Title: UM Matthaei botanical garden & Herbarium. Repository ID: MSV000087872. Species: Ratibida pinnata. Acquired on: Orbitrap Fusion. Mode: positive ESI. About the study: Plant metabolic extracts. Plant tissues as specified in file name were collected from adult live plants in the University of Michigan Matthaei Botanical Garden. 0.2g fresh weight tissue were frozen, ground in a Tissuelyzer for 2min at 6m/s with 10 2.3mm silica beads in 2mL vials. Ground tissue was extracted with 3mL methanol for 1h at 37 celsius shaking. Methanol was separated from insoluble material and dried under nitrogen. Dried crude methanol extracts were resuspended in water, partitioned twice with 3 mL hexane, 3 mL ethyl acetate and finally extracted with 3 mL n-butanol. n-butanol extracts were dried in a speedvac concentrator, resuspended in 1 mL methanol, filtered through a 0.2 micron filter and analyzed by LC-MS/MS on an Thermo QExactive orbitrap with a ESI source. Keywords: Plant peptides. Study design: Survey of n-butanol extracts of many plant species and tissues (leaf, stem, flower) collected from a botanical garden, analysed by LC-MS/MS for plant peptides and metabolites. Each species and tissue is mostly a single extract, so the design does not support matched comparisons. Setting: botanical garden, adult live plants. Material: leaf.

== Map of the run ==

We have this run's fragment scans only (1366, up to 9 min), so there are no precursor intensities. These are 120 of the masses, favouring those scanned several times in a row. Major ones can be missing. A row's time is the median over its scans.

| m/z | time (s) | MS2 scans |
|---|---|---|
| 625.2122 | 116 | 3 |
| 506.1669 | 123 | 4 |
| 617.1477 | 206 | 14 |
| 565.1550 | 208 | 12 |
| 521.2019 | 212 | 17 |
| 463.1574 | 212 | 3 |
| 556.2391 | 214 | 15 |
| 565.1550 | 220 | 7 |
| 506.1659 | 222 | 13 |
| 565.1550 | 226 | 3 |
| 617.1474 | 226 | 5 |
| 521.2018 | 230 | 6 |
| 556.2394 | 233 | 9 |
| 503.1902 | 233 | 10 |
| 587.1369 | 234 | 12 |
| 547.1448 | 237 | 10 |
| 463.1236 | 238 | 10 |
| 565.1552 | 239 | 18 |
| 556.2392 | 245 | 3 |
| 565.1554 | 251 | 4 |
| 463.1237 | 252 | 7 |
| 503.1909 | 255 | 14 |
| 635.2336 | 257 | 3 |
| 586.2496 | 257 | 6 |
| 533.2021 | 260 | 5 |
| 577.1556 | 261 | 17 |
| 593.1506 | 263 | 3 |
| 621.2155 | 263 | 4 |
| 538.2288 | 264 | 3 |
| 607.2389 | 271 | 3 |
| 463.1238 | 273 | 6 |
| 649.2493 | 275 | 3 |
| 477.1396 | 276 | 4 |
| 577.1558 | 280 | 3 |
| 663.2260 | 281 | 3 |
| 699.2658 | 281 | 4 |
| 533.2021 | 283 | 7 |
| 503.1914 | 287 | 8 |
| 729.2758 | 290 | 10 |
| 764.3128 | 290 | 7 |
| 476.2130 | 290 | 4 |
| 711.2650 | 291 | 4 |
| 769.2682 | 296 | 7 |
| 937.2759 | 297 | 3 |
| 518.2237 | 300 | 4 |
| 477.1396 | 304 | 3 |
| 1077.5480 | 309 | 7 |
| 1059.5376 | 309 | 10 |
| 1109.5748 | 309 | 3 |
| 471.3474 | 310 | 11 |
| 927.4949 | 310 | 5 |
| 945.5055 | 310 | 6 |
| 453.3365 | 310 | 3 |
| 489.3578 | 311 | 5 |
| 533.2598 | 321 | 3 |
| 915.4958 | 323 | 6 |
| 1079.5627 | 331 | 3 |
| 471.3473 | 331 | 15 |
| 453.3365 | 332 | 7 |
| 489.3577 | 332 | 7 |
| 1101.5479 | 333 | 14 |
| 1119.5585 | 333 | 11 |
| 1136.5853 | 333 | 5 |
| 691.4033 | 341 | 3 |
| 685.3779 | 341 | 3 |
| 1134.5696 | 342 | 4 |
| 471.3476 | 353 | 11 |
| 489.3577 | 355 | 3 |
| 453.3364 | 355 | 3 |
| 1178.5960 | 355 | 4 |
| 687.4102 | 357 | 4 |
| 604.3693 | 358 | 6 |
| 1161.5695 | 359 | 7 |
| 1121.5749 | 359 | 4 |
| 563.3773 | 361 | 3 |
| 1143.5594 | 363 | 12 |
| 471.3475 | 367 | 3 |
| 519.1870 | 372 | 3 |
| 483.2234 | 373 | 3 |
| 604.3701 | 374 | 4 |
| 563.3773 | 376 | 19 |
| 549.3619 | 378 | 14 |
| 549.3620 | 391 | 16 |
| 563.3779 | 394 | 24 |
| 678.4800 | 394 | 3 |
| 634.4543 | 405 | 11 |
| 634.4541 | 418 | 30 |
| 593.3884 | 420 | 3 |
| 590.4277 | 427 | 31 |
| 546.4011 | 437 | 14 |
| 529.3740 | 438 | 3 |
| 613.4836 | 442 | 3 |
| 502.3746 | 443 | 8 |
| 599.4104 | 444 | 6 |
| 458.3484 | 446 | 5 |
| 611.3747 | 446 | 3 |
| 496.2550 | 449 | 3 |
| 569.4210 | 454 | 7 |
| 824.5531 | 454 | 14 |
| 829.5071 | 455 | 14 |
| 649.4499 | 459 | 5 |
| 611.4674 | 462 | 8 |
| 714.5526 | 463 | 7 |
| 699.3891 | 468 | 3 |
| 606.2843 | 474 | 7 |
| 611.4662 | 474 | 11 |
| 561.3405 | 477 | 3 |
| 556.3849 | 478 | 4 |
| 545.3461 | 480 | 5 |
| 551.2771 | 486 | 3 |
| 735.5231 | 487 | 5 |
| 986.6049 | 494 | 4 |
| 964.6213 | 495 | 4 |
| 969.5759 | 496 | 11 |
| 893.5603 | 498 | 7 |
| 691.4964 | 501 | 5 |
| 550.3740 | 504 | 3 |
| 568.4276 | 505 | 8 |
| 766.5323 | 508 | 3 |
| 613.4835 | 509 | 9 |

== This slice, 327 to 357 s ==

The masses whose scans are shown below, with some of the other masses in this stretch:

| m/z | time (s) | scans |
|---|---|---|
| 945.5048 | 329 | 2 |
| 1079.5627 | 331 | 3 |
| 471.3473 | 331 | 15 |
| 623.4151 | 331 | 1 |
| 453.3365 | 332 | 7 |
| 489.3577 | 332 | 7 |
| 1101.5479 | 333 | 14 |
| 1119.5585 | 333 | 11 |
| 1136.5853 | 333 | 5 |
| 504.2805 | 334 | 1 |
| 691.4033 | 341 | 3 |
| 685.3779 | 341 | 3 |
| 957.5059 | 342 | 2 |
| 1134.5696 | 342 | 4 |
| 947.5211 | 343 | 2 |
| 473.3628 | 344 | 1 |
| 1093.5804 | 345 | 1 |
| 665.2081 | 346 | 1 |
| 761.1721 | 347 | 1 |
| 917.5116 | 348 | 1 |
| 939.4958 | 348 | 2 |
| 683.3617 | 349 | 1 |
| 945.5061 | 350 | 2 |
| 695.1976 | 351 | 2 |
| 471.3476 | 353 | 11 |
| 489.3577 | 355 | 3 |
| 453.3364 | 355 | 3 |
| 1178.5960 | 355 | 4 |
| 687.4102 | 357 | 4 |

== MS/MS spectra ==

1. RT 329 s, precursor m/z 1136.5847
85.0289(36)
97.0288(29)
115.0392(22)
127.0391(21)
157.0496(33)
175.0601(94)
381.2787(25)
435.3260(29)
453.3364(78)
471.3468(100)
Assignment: C54H90NO24+; most likely C54H86O24 as [M+NH4]+. No structure assigned.
Assigned peaks:
m/z 85.0289 C4H5O2+
m/z 97.0288 C5H5O2+
m/z 115.0392 C5H7O3+
m/z 127.0391 C6H7O3+
m/z 157.0496 C7H9O4+
m/z 175.0601 C7H11O5+
m/z 381.2787 C26H37O2+
m/z 435.3260 C30H43O2+
m/z 453.3364 C30H45O3+
m/z 471.3468 C30H47O4+

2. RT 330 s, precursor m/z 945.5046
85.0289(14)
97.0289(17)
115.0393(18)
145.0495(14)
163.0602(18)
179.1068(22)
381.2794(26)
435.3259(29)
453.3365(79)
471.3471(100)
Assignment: C47H77O19+; most likely C47H76O19 as [M+H]+. No structure assigned.
Assigned peaks:
m/z 85.0289 C4H5O2+
m/z 97.0289 C5H5O2+
m/z 115.0393 C5H7O3+
m/z 145.0495 C6H9O4+
m/z 163.0602 C6H11O5+
m/z 179.1068 C11H15O2+
m/z 381.2794 C26H37O2+
m/z 435.3259 C30H43O2+
m/z 453.3365 C30H45O3+
m/z 471.3471 C30H47O4+

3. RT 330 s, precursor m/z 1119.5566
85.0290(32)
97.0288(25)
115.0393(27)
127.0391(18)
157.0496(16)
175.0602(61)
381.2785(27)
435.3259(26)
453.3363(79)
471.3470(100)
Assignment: Appears at about the same time as scan 1, and together they fit one molecule, C54H86O24, as [M+NH4]+ there and [M+H]+ here. So this ion is probably C54H87O24+.
Assigned peaks:
m/z 85.0290 C4H5O2+
m/z 97.0288 C5H5O2+
m/z 115.0393 C5H7O3+
m/z 127.0391 C6H7O3+
m/z 157.0496 C7H9O4+
m/z 175.0602 C7H11O5+
m/z 381.2785 C26H37O2+
m/z 435.3259 C30H43O2+
m/z 453.3363 C30H45O3+
m/z 471.3470 C30H47O4+

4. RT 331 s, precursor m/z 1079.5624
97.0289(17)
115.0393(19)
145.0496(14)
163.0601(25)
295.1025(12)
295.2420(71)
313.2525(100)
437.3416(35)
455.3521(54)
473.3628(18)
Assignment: The ion is C52H87O23+.
Assigned peaks:
m/z 97.0289 C5H5O2+
m/z 115.0393 C5H7O3+
m/z 145.0496 C6H9O4+
m/z 163.0601 C6H11O5+
m/z 295.1025 C11H19O9+
m/z 295.2420 C22H31+
m/z 313.2525 C22H33O+
m/z 437.3416 C30H45O2+
m/z 455.3521 C30H47O3+
m/z 473.3628 C30H49O4+

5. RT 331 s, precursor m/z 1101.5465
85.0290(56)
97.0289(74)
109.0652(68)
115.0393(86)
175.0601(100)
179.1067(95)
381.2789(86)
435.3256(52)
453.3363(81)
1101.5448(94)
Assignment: Comes out with scan 1, and the two masses fit one molecule, C54H86O24, as [M+NH4]+ there and [M+H-H2O]+ here. Going by this scan only: The ion is C52H86NaO23+. This ion alone may not settle the call.
Assigned peaks:
m/z 85.0290 C4H5O2+
m/z 97.0289 C5H5O2+
m/z 109.0652 C7H9O+
m/z 115.0393 C5H7O3+
m/z 175.0601 C7H11O5+
m/z 179.1067 C11H15O2+
m/z 381.2789 C26H37O2+
m/z 435.3256 C30H43O2+
m/z 453.3363 C30H45O3+
m/z 1101.5448 precursor

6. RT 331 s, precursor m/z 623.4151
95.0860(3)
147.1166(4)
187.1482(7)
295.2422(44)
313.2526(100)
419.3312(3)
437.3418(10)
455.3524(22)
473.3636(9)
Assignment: C35H59O9+; most likely C35H58O9 as [M+H]+. No structure assigned.
Assigned peaks:
m/z 187.1482 C14H19+
m/z 295.2422 C22H31+
m/z 313.2526 C22H33O+
m/z 455.3524 C30H47O3+
m/z 473.3636 C30H49O4+

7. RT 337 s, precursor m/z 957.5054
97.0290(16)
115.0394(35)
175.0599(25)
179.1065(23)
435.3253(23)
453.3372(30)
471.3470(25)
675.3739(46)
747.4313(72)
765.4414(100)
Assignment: Ion formula probably C48H77O19+.
Assigned peaks:
m/z 97.0290 C5H5O2+
m/z 115.0394 C5H7O3+
m/z 175.0599 C7H11O5+
m/z 179.1065 C11H15O2+
m/z 435.3253 C30H43O2+
m/z 453.3372 C30H45O3+
m/z 471.3470 C30H47O4+
m/z 675.3739 C37H55O11+
m/z 747.4313 C41H63O12+
m/z 765.4414 C41H65O13+

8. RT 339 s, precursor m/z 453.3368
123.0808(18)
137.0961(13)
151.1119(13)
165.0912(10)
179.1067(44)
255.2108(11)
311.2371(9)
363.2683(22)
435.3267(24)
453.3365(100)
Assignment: The ion is C30H45O3+. May be an in-source fragment.
Assigned peaks:
m/z 123.0808 C8H11O+
m/z 137.0961 C9H13O+
m/z 151.1119 C10H15O+
m/z 165.0912 C10H13O2+
m/z 179.1067 C11H15O2+
m/z 255.2108 C19H27+
m/z 311.2371 C22H31O+
m/z 363.2683 C26H35O+ loss of C4H10O2
m/z 435.3267 C30H43O2+ loss of H2O
m/z 453.3365 precursor

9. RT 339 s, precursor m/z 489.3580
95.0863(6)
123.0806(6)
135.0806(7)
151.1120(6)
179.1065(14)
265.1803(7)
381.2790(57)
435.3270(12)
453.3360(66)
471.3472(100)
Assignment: The ion is C30H49O5+.
Assigned peaks:
m/z 95.0863 C7H11+
m/z 123.0806 C8H11O+
m/z 135.0806 C9H11O+
m/z 151.1120 C10H15O+
m/z 179.1065 C11H15O2+
m/z 265.1803 C16H25O3+
m/z 435.3270 C30H43O2+ loss of 3 H2O
m/z 453.3360 C30H45O3+ loss of 2 H2O
m/z 471.3472 C30H47O4+ loss of H2O

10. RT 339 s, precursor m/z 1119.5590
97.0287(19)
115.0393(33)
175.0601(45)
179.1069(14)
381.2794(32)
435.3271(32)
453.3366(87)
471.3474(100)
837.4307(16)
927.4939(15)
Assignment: Comes out with scan 1, and together they fit one molecule, C54H86O24, as [M+NH4]+ there and [M+H]+ here. The ion is then C54H87O24+.
Assigned peaks:
m/z 97.0287 C5H5O2+
m/z 115.0393 C5H7O3+
m/z 175.0601 C7H11O5+
m/z 179.1069 C11H15O2+
m/z 381.2794 C26H37O2+
m/z 435.3271 C30H43O2+
m/z 453.3366 C30H45O3+
m/z 471.3474 C30H47O4+
m/z 927.4939 C47H75O18+

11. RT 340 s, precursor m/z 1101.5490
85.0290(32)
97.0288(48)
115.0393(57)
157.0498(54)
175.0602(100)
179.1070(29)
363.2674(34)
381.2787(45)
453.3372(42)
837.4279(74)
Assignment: Appears at about the same time as scan 1, and the two masses fit one molecule, C54H86O24, as [M+NH4]+ there and [M+H-H2O]+ here. So this ion is probably C54H85O23+.
Assigned peaks:
m/z 85.0290 C4H5O2+
m/z 97.0288 C5H5O2+
m/z 115.0393 C5H7O3+
m/z 157.0498 C7H9O4+
m/z 175.0602 C7H11O5+
m/z 179.1070 C11H15O2+
m/z 363.2674 C26H35O+
m/z 381.2787 C26H37O2+
m/z 453.3372 C30H45O3+
m/z 837.4279 C43H65O16+

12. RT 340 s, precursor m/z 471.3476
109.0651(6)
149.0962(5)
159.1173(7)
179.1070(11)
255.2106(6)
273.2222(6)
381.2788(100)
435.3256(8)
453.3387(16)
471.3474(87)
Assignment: The ion is C30H47O4+. May be an in-source fragment.
Assigned peaks:
m/z 109.0651 C7H9O+
m/z 149.0962 C10H13O+
m/z 159.1173 C12H15+
m/z 179.1070 C11H15O2+
m/z 255.2106 C19H27+
m/z 273.2222 C19H29O+
m/z 381.2788 C26H37O2+ loss of C4H10O2
m/z 435.3256 C30H43O2+ loss of 2 H2O
m/z 471.3474 precursor

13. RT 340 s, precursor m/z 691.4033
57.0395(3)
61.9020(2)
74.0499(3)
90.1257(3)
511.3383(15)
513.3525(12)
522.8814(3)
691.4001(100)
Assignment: Ion formula probably C36H60NaO11+.

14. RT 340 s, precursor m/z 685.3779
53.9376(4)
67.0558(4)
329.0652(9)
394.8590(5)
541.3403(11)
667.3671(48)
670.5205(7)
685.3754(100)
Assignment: Neutral losses: H2O to 667.3671. No confident formula. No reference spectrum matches.

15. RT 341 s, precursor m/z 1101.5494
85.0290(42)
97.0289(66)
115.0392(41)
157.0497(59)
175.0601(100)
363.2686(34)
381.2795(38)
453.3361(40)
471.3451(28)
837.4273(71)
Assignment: This mass peaks at the same time as that of scan 1, and the two masses fit one molecule, C54H86O24, as [M+NH4]+ there and [M+H-H2O]+ here. So this ion is probably C54H85O23+.
Assigned peaks:
m/z 85.0290 C4H5O2+
m/z 97.0289 C5H5O2+
m/z 115.0392 C5H7O3+
m/z 157.0497 C7H9O4+
m/z 175.0601 C7H11O5+
m/z 363.2686 C26H35O+
m/z 381.2795 C26H37O2+
m/z 453.3361 C30H45O3+
m/z 837.4273 C43H65O16+

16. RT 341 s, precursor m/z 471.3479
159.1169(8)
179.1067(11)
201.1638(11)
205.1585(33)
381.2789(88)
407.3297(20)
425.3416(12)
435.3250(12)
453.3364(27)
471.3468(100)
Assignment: The ion is C30H47O4+. May be an in-source fragment.
Assigned peaks:
m/z 159.1169 C12H15+
m/z 179.1067 C11H15O2+
m/z 201.1638 C15H21+
m/z 205.1585 C14H21O+
m/z 381.2789 C26H37O2+ loss of C4H10O2
m/z 425.3416 C29H45O2+ loss of CH2O2
m/z 435.3250 C30H43O2+ loss of 2 H2O
m/z 453.3364 C30H45O3+ loss of H2O
m/z 471.3468 precursor

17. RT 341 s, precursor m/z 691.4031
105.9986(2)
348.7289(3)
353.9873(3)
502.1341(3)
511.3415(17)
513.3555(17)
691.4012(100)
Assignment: Ion formula probably C36H60NaO11+.
Assigned peaks:
m/z 511.3415 C30H48NaO5+
m/z 513.3555 C30H50NaO5+
m/z 691.4012 precursor

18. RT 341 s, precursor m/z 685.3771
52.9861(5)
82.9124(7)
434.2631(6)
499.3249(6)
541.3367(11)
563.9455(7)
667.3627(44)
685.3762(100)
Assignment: Formula candidates: C41H51F2N4OS+ 0.44; C37H58NaO8S+ 0.18. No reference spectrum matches.

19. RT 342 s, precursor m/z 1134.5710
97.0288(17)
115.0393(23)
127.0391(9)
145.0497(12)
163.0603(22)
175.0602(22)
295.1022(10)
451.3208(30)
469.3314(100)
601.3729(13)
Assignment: C54H88NO24+; most likely C54H84O24 as [M+NH4]+. No structure assigned. Likely class: Prenol lipids.
Assigned peaks:
m/z 97.0288 C5H5O2+
m/z 115.0393 C5H7O3+
m/z 127.0391 C6H7O3+
m/z 145.0497 C6H9O4+
m/z 163.0603 C6H11O5+
m/z 175.0602 C7H11O5+
m/z 295.1022 C11H19O9+
m/z 451.3208 C30H43O3+
m/z 469.3314 C30H45O4+

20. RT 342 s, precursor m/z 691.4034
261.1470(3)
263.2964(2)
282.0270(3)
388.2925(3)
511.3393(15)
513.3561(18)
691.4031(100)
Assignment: Ion formula probably C36H60NaO11+.
Assigned peaks:
m/z 261.1470 C14H22NaO3+
m/z 511.3393 C30H48NaO5+
m/z 691.4031 precursor

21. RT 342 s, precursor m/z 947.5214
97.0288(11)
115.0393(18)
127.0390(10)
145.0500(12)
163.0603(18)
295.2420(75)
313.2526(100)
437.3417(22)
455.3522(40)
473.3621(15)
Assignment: The ion is C47H79O19+.
Assigned peaks:
m/z 97.0288 C5H5O2+
m/z 115.0393 C5H7O3+
m/z 127.0390 C6H7O3+
m/z 145.0500 C6H9O4+
m/z 163.0603 C6H11O5+
m/z 295.2420 C22H31+
m/z 313.2526 C22H33O+
m/z 437.3417 C30H45O2+
m/z 455.3522 C30H47O3+
m/z 473.3621 C30H49O4+

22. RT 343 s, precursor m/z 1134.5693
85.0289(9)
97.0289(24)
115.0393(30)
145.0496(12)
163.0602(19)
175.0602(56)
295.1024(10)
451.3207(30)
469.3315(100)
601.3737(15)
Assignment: C54H88NO24+; most likely C54H84O24 as [M+NH4]+. No structure assigned. Likely class: Prenol lipids.
Assigned peaks:
m/z 85.0289 C4H5O2+
m/z 97.0289 C5H5O2+
m/z 115.0393 C5H7O3+
m/z 145.0496 C6H9O4+
m/z 163.0602 C6H11O5+
m/z 175.0602 C7H11O5+
m/z 295.1024 C11H19O9+
m/z 451.3207 C30H43O3+
m/z 469.3315 C30H45O4+

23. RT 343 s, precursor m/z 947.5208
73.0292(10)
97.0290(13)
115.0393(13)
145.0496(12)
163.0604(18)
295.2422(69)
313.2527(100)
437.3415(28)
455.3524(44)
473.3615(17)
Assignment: The ion is C47H79O19+.
Assigned peaks:
m/z 73.0292 C3H5O2+
m/z 97.0290 C5H5O2+
m/z 115.0393 C5H7O3+
m/z 145.0496 C6H9O4+
m/z 163.0604 C6H11O5+
m/z 295.2422 C22H31+
m/z 313.2527 C22H33O+
m/z 437.3415 C30H45O2+
m/z 455.3524 C30H47O3+
m/z 473.3615 C30H49O4+

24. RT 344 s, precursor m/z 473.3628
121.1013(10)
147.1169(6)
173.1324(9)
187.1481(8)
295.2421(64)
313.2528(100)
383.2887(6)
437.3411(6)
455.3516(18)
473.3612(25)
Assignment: The ion is C30H49O4+.
Assigned peaks:
m/z 121.1013 C9H13+
m/z 147.1169 C11H15+
m/z 173.1324 C13H17+
m/z 187.1481 C14H19+
m/z 295.2421 C22H31+
m/z 313.2528 C22H33O+
m/z 437.3411 C30H45O2+ loss of 2 H2O
m/z 455.3516 C30H47O3+ loss of H2O
m/z 473.3612 precursor

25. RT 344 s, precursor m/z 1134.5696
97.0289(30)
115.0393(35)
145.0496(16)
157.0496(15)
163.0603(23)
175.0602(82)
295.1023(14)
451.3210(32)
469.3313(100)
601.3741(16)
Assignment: C54H88NO24+; most likely C54H84O24 as [M+NH4]+. No structure assigned. Likely class: Prenol lipids.
Assigned peaks:
m/z 97.0289 C5H5O2+
m/z 115.0393 C5H7O3+
m/z 145.0496 C6H9O4+
m/z 157.0496 C7H9O4+
m/z 163.0603 C6H11O5+
m/z 175.0602 C7H11O5+
m/z 295.1023 C11H19O9+
m/z 451.3210 C30H43O3+
m/z 469.3313 C30H45O4+

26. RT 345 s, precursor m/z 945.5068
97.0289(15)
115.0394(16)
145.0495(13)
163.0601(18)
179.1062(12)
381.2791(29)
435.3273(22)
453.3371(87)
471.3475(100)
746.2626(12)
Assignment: C47H77O19+; most likely C47H76O19 as [M+H]+. No structure assigned.
Assigned peaks:
m/z 97.0289 C5H5O2+
m/z 115.0394 C5H7O3+
m/z 145.0495 C6H9O4+
m/z 163.0601 C6H11O5+
m/z 179.1062 C11H15O2+
m/z 381.2791 C26H37O2+
m/z 435.3273 C30H43O2+
m/z 453.3371 C30H45O3+
m/z 471.3475 C30H47O4+

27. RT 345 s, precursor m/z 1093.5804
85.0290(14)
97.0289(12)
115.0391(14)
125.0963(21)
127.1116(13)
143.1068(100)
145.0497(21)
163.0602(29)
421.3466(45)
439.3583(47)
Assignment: The ion is C53H89O23+.
Assigned peaks:
m/z 85.0290 C4H5O2+
m/z 97.0289 C5H5O2+
m/z 115.0391 C5H7O3+
m/z 125.0963 C8H13O+
m/z 127.1116 C8H15O+
m/z 143.1068 C8H15O2+
m/z 145.0497 C6H9O4+
m/z 163.0602 C6H11O5+
m/z 421.3466 C30H45O+
m/z 439.3583 C30H47O2+

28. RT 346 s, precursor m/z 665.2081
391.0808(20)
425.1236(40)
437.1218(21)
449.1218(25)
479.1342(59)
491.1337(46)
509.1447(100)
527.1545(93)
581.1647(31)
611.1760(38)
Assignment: C31H37O16+; most likely C31H36O16 as [M+H]+. No structure assigned.

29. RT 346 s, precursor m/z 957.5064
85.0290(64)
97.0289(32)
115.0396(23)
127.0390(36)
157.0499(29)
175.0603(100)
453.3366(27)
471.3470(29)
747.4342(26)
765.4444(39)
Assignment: C48H77O19+; most likely C48H76O19 as [M+H]+. No structure assigned.
Assigned peaks:
m/z 85.0290 C4H5O2+
m/z 97.0289 C5H5O2+
m/z 115.0396 C5H7O3+
m/z 127.0390 C6H7O3+
m/z 157.0499 C7H9O4+
m/z 175.0603 C7H11O5+
m/z 453.3366 C30H45O3+
m/z 471.3470 C30H47O4+
m/z 747.4342 C41H63O12+
m/z 765.4444 C41H65O13+

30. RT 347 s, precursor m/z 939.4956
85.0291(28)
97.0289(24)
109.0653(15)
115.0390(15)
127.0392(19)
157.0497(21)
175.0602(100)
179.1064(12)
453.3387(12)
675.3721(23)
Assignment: The ion is C48H75O18+.
Assigned peaks:
m/z 85.0291 C4H5O2+
m/z 97.0289 C5H5O2+
m/z 109.0653 C7H9O+
m/z 115.0390 C5H7O3+
m/z 127.0392 C6H7O3+
m/z 157.0497 C7H9O4+
m/z 175.0602 C7H11O5+
m/z 179.1064 C11H15O2+
m/z 675.3721 C37H55O11+

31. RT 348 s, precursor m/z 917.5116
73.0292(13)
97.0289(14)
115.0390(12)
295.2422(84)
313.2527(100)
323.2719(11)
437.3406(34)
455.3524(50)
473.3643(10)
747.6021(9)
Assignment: C46H77O18+; most likely C46H76O18 as [M+H]+. No structure assigned.
Assigned peaks:
m/z 73.0292 C3H5O2+
m/z 97.0289 C5H5O2+
m/z 115.0390 C5H7O3+
m/z 295.2422 C22H31+
m/z 313.2527 C22H33O+
m/z 437.3406 C30H45O2+
m/z 455.3524 C30H47O3+
m/z 473.3643 C30H49O4+

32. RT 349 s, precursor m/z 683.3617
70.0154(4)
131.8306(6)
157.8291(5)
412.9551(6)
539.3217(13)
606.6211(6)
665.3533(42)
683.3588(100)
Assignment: Ion formula probably C33H56NaO13+.
Assigned peaks:
m/z 539.3217 C29H47O9+
m/z 665.3533 C33H54NaO12+ loss of H2O
m/z 683.3588 precursor

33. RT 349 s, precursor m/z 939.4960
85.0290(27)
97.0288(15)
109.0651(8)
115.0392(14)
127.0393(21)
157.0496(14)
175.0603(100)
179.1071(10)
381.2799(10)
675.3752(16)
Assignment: Elutes with scan 31, and the two masses fit one molecule, C46H76O18, as [M+H]+ there and [M+Na]+ here. Going by this scan only: The ion is C48H75O18+.
Assigned peaks:
m/z 85.0290 C4H5O2+
m/z 97.0288 C5H5O2+
m/z 109.0651 C7H9O+
m/z 115.0392 C5H7O3+
m/z 127.0393 C6H7O3+
m/z 157.0496 C7H9O4+
m/z 175.0603 C7H11O5+
m/z 179.1071 C11H15O2+
m/z 381.2799 C26H37O2+
m/z 675.3752 C37H55O11+

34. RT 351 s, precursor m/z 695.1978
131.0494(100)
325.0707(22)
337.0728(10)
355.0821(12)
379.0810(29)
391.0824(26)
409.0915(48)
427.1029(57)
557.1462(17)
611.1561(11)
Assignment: C35H35O15+; most likely C35H34O15 as [M+H]+. No structure assigned. Likely class: Flavonoids.
Assigned peaks:
m/z 131.0494 C9H7O+
m/z 325.0707 C18H13O6+
m/z 355.0821 C19H15O7+
m/z 379.0810 C21H15O7+
m/z 391.0824 C22H15O7+
m/z 409.0915 C22H17O8+
m/z 427.1029 C22H19O9+
m/z 557.1462 C31H25O10+
m/z 611.1561 C34H27O11+

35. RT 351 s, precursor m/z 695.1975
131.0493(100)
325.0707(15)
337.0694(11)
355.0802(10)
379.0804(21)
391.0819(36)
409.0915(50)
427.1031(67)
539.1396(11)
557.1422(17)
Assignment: C35H35O15+; most likely C35H34O15 as [M+H]+. No structure assigned. Likely class: Flavonoids.
Assigned peaks:
m/z 131.0493 C9H7O+
m/z 325.0707 C18H13O6+
m/z 379.0804 C21H15O7+
m/z 391.0819 C22H15O7+
m/z 409.0915 C22H17O8+
m/z 427.1031 C22H19O9+
m/z 539.1396 C24H27O14+

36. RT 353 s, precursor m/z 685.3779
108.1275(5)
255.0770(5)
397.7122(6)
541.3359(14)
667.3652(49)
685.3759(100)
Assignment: No confident formula. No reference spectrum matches.

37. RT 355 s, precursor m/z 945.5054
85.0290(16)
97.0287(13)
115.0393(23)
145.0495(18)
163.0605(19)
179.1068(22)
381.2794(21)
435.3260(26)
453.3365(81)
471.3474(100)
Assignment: C47H77O19+; most likely C47H76O19 as [M+H]+. No structure assigned.
Assigned peaks:
m/z 85.0290 C4H5O2+
m/z 97.0287 C5H5O2+
m/z 115.0393 C5H7O3+
m/z 145.0495 C6H9O4+
m/z 163.0605 C6H11O5+
m/z 179.1068 C11H15O2+
m/z 381.2794 C26H37O2+
m/z 435.3260 C30H43O2+
m/z 453.3365 C30H45O3+
m/z 471.3474 C30H47O4+

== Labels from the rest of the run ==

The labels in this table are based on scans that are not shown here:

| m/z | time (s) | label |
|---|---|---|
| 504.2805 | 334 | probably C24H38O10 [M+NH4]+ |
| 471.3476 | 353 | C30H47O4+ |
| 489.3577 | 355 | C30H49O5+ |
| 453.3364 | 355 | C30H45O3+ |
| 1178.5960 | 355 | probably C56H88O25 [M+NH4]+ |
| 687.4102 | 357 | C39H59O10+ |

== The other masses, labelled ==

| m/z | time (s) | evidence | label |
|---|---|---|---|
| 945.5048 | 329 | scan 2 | probably C47H76O19 [M+H]+ |
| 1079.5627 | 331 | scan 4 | C52H87O23+ |
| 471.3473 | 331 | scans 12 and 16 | C30H47O4+ |
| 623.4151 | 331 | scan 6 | probably C35H58O9 [M+H]+ |
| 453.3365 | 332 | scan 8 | C30H45O3+ |
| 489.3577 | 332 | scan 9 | C30H49O5+ |
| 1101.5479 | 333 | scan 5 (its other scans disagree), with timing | probably C52H86NaO23+, though it may just be [M+H-H2O]+ of the molecule that gives 1136.5853 (C54H86O24) |
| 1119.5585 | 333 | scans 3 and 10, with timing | probably [M+H]+ of the molecule that gives 1136.5853 (C54H86O24) |
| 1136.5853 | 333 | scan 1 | probably C54H86O24 [M+NH4]+ |
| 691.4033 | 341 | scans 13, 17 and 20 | tentatively C36H60NaO11+ |
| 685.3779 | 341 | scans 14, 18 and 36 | unlabelled |
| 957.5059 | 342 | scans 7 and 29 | probably C48H76O19 [M+H]+ |
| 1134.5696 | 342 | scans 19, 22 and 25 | probably C54H84O24 [M+NH4]+ |
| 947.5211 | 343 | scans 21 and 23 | C47H79O19+ |
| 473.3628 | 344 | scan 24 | C30H49O4+ |
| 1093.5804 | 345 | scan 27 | C53H89O23+ |
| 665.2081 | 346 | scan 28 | probably C31H36O16 [M+H]+ |
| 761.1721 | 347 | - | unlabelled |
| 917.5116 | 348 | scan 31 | probably C46H76O18 [M+H]+ |
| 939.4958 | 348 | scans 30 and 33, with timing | C48H75O18+, though it may just be [M+Na]+ of the molecule that gives 917.5116 (C46H76O18) |
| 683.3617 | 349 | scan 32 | tentatively C33H56NaO13+ |
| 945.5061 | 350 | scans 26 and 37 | probably C47H76O19 [M+H]+ |
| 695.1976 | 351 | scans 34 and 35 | probably C35H34O15 [M+H]+ |

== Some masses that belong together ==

- At 333 s, 2 masses probably come from one molecule, C54H86O24: 1136.5853 [M+NH4]+ and 1119.5585 [M+H]+.